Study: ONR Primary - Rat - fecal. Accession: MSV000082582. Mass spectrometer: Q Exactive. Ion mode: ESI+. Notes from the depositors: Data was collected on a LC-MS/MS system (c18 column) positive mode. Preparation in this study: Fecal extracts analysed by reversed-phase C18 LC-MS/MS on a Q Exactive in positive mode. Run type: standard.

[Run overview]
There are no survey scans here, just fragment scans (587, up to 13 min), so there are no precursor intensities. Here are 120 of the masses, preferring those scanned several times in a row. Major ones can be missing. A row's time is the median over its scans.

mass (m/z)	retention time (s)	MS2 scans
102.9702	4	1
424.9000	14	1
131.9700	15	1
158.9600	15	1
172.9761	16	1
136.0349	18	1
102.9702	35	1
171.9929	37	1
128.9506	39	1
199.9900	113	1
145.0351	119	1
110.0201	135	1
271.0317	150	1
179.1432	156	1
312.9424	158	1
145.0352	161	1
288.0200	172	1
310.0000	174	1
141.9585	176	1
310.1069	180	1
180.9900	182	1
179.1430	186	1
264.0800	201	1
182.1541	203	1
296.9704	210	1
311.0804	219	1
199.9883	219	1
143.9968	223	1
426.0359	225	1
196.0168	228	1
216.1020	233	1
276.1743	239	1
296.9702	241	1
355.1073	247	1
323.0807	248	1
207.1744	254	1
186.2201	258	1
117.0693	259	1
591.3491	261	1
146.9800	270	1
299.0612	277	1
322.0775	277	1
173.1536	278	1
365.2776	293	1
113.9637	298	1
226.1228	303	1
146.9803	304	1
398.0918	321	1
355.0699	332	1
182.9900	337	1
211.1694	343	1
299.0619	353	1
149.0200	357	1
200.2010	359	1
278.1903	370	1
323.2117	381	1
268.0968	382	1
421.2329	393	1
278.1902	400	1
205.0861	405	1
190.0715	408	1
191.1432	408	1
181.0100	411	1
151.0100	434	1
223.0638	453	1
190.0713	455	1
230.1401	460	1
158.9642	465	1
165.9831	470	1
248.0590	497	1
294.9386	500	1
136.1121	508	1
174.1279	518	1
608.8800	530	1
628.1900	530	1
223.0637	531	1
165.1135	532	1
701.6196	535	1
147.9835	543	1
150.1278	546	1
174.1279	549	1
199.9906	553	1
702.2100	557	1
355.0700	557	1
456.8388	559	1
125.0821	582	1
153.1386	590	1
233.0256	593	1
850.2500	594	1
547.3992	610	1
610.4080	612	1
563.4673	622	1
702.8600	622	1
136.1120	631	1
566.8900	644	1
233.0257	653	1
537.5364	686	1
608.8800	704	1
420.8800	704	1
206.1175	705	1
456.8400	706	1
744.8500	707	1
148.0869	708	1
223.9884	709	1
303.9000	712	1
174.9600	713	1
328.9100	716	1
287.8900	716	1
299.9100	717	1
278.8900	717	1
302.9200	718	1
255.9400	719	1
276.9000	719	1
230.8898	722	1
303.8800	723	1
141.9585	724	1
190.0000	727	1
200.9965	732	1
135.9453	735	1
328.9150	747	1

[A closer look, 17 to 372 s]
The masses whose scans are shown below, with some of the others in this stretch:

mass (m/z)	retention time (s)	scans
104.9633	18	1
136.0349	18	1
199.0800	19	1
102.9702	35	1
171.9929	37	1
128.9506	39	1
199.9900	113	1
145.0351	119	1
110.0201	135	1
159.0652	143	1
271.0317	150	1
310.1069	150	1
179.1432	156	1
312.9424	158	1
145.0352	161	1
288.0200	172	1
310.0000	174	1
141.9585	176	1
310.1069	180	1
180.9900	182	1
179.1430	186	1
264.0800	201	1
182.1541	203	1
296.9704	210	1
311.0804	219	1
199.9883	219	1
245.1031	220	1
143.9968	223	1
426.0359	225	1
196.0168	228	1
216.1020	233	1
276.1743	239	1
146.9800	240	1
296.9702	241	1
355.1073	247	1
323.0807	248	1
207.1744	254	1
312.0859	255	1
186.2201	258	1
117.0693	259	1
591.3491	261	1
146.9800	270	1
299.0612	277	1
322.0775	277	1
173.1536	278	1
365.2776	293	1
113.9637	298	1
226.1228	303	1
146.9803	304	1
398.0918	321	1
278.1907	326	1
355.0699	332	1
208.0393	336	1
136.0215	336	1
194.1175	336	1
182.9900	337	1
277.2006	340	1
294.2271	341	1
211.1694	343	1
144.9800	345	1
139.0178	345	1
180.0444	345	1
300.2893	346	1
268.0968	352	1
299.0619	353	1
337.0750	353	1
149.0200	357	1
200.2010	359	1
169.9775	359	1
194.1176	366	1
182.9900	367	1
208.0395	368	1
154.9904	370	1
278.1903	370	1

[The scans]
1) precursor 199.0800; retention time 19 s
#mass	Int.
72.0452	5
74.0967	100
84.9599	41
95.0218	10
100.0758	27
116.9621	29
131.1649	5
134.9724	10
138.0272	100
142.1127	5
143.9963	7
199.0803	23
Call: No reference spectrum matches. No confident formula.

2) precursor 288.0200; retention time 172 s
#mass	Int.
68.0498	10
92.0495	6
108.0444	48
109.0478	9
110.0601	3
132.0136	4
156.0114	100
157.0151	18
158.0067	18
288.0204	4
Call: [M+H]+ of C10H10ClN3O3S; best candidate, uncertain: Cc1onc(NS(=O)(=O)c2ccc(N)cc2)c1Cl.
Chance of each structure for C10H10ClN3O3S [M+H]+:
  0.67 Cc1onc(NS(=O)(=O)c2ccc(N)cc2)c1Cl
  0.33 none of these

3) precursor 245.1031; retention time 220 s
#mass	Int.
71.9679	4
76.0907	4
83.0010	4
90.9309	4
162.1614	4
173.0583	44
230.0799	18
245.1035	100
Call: Ion formula probably C12H13N4O2+.

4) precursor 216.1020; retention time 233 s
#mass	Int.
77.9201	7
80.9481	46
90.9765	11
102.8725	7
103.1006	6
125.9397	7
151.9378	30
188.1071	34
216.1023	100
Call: Ion formula probably C13H14NO2+.

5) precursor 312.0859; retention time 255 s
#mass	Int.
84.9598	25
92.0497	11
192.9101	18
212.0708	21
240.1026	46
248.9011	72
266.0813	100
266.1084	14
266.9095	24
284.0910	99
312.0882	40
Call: Peaks explained: 284.0910 C16H14NO4+, 266.0813 C16H12NO3+, 240.1026 C15H14NO2+, 212.0708 C13H10NO2+. Ion C17H14NO5+, likely [M+H]+ of C17H13NO5; structure open.

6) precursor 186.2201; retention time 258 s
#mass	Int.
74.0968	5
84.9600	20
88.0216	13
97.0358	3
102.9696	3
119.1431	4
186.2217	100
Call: Ion formula C12H28N+; adduct and structure open.

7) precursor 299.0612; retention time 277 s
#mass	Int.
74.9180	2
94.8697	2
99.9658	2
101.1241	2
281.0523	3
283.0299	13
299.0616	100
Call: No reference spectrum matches. Candidate ion formulas, none certain: C16H9F2N2O2+, score 0.38; C13H16ClN2O2S+, score 0.27; C12H16N2O3PS+, score 0.20.

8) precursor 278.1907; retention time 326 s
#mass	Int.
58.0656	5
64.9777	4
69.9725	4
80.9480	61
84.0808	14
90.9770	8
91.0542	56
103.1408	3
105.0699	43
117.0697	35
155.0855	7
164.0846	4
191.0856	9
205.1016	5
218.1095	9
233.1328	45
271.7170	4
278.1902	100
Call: Assigned ions: 233.1328 C18H17+, 191.0856 C15H11+, 117.0697 C9H9+, 105.0699 C8H9+, 91.0542 C7H7+, 84.0808 C5H10N+. Ion formula C20H24N+; adduct and structure open. Class: Dibenzocycloheptenes.

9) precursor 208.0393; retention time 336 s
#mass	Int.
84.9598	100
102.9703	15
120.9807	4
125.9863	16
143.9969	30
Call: Reads as calcium adduct ion (CaC7H10N3O2+).

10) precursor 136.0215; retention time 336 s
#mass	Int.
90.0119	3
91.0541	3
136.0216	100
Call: Ion formula probably C7H6NS+. A better scan would help confirm this.

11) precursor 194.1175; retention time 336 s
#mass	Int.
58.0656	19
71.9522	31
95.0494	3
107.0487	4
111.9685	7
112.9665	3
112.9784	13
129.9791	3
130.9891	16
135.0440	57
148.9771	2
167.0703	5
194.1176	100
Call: Fragment formulas: 135.0440 C8H7O2+, 58.0656 C3H8N+. Ion C11H16NO2+, likely [M]+ of C11H16NO2; structure open.
Chance of each structure for C11H16NO2 [M]+:
  0.48 (4-carboxyphenyl)methyl-trimethylazanium, C[N+](C)(C)Cc1ccc(C(=O)O)cc1
  0.03 (3-carboxyphenyl)methyl-trimethylazanium, C[N+](C)(C)Cc1cccc(C(=O)O)c1
  0.49 none of these

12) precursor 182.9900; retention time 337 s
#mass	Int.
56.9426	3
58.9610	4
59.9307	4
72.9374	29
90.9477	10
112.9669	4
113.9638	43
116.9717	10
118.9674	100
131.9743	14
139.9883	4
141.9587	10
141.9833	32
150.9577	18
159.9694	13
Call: Likely inorganic or metal-containing ion.

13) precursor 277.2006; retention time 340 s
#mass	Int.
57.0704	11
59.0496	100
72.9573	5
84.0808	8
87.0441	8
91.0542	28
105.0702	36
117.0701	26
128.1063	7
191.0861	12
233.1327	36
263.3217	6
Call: Assigned ions: 105.0702 C8H9+, 59.0496 C3H7O+. Ion C14H29O5+, likely [M+H]+ of C14H28O5; structure open.

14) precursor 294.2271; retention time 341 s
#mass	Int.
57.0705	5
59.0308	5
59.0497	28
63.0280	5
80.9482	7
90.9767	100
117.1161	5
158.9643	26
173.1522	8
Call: Assigned ions: 59.0497 C3H7O+, 57.0705 C4H9+. Ion formula probably C14H32NO5+. Some main peaks are unassigned, so the spectrum may be mixed.

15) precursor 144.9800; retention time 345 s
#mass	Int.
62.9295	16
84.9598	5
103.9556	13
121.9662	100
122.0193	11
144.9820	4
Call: Likely inorganic or metal-containing ion.

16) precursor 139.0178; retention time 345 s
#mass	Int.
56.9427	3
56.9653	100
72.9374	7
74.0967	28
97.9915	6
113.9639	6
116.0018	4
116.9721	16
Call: Likely inorganic or metal-containing ion.

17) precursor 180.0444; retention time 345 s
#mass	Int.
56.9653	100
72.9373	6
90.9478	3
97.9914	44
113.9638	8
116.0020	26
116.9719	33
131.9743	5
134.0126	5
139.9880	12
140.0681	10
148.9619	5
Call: Reads as calcium adduct ion (CaC6H10N3O+).

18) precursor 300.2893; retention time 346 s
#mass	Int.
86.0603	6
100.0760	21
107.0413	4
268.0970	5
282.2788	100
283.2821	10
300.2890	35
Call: Assigned ions: 282.2788 C18H36NO+, 100.0760 C5H10NO+, 86.0603 C4H8NO+. Tentatively the lipid SPB 18:1;O2 (C18H37NO2, [M+H]+).

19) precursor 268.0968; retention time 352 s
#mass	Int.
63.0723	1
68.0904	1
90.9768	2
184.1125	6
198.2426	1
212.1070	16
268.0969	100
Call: Peaks explained: 212.1070 C14H14NO+, 184.1125 C13H14N+. Ion formula C16H14NO3+; adduct and structure open. Class: Coumarins and derivatives.

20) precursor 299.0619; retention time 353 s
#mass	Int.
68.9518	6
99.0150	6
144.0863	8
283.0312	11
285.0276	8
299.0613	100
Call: Ion formula probably C12H16N2O3PS+.

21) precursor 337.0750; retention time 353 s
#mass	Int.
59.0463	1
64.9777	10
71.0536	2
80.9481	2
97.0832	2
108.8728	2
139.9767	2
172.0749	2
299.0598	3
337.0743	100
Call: Likely siloxane background ion. A better scan would help confirm this.

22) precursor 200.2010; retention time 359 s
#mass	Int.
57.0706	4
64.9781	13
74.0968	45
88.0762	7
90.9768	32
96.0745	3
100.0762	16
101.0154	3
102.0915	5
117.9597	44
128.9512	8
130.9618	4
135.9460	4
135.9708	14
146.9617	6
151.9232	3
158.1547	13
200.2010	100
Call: Fragment formulas: 158.1547 C9H20NO+, 100.0762 C5H10NO+, 74.0968 C4H12N+. Ion C12H26NO+, likely [M+H]+ of C12H25NO; structure open.

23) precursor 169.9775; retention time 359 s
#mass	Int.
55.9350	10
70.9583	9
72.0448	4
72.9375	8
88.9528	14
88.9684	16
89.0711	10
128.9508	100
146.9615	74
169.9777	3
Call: Likely inorganic or metal-containing ion.

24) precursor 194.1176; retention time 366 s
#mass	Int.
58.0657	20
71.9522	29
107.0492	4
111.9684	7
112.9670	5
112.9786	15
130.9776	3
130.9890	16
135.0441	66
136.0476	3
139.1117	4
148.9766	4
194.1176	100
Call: Peaks explained: 139.1117 C9H15O+, 135.0441 C8H7O2+, 107.0492 C7H7O+, 58.0657 C3H8N+. Ion C11H16NO2+, likely [M]+ of C11H16NO2; structure open.
Chance of each structure for C11H16NO2 [M]+:
  0.48 (4-carboxyphenyl)methyl-trimethylazanium, C[N+](C)(C)Cc1ccc(C(=O)O)cc1
  0.03 (3-carboxyphenyl)methyl-trimethylazanium, C[N+](C)(C)Cc1cccc(C(=O)O)c1
  0.49 none of these

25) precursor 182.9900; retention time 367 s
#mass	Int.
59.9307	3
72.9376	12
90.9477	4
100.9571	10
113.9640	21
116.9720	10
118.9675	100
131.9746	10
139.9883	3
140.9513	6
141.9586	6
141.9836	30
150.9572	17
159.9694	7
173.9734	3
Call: Likely inorganic or metal-containing ion.

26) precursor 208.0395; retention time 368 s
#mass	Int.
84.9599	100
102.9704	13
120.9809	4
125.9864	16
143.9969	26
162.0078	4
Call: Reads as calcium adduct ion (CaC7H10N3O2+).

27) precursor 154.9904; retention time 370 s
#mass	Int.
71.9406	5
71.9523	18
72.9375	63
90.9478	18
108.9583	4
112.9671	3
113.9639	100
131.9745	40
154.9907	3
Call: Likely inorganic or metal-containing ion.

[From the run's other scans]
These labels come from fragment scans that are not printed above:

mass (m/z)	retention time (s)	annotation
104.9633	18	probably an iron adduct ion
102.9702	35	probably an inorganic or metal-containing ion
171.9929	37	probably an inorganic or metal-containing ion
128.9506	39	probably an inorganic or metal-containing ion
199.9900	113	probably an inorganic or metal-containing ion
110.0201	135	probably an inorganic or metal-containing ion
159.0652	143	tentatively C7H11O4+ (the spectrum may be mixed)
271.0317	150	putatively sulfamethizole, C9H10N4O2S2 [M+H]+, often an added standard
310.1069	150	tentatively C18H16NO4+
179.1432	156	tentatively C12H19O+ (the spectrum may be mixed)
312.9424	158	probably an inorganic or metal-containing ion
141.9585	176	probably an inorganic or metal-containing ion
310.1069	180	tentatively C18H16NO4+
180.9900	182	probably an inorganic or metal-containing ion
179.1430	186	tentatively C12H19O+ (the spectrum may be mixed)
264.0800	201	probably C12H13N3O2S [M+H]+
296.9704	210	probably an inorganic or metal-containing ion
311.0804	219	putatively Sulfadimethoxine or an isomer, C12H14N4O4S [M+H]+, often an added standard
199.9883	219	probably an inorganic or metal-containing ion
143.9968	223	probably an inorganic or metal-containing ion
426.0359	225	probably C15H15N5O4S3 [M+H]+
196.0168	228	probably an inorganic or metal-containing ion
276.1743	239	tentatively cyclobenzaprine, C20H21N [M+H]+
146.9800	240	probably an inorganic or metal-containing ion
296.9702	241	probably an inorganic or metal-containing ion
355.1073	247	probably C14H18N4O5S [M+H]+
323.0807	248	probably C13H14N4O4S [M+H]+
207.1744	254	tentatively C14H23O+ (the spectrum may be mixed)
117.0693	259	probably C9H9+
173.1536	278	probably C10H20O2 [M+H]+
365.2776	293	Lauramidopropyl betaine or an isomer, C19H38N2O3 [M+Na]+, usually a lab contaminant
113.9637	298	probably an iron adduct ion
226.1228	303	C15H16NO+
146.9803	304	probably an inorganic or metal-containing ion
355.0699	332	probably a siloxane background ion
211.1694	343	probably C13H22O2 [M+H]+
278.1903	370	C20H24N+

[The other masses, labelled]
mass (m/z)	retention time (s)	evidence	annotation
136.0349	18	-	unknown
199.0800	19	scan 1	unknown
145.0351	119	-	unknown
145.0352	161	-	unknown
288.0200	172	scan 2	tentatively Cc1onc(NS(=O)(=O)c2ccc(N)cc2)c1Cl, C10H10ClN3O3S [M+H]+, often an added standard
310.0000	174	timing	probably [M+Na]+ of the molecule that gives 288.0200 (tentatively Cc1onc(NS(=O)(=O)c2ccc(N)cc2)c1Cl), often an added standard
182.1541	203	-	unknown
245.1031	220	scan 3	tentatively C12H13N4O2+
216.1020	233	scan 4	tentatively C13H14NO2+
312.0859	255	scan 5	probably C17H13NO5 [M+H]+
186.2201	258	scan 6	probably C12H28N+
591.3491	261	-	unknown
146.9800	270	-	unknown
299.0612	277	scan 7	unknown
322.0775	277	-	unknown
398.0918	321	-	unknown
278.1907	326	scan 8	C20H24N+
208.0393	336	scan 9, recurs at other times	probably a calcium adduct ion (perhaps background, or a peak's tail)
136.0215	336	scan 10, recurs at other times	tentatively C7H6NS+ (perhaps background, or a peak's tail)
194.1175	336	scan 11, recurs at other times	probably C11H16NO2 [M]+ (perhaps background, or a peak's tail)
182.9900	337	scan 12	probably an inorganic or metal-containing ion
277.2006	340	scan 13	probably C14H28O5 [M+H]+
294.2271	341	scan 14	tentatively C14H32NO5+ (the spectrum may be mixed)
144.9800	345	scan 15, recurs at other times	probably an inorganic or metal-containing ion (perhaps background, or a peak's tail)
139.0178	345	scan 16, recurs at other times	probably an inorganic or metal-containing ion (perhaps background, or a peak's tail)
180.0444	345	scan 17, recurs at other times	probably a calcium adduct ion (perhaps background, or a peak's tail)
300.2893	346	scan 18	tentatively SPB 18:1;O2, C18H37NO2 [M+H]+
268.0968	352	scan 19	C16H14NO3+
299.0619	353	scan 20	tentatively C12H16N2O3PS+
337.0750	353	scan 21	probably a siloxane background ion
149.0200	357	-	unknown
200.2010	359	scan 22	probably C12H25NO [M+H]+
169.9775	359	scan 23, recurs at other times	probably an inorganic or metal-containing ion (perhaps background, or a peak's tail)
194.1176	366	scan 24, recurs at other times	probably C11H16NO2 [M]+ (perhaps background, or a peak's tail)
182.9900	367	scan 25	probably an inorganic or metal-containing ion
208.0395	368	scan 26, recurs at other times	probably a calcium adduct ion (perhaps background, or a peak's tail)
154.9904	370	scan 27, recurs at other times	probably an inorganic or metal-containing ion (perhaps background, or a peak's tail)

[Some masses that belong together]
- At 172 s, 2 masses probably come from one molecule, tentatively Cc1onc(NS(=O)(=O)c2ccc(N)cc2)c1Cl (C10H10ClN3O3S), often an added standard: 288.0200 [M+H]+ and 310.0000 [M+Na]+.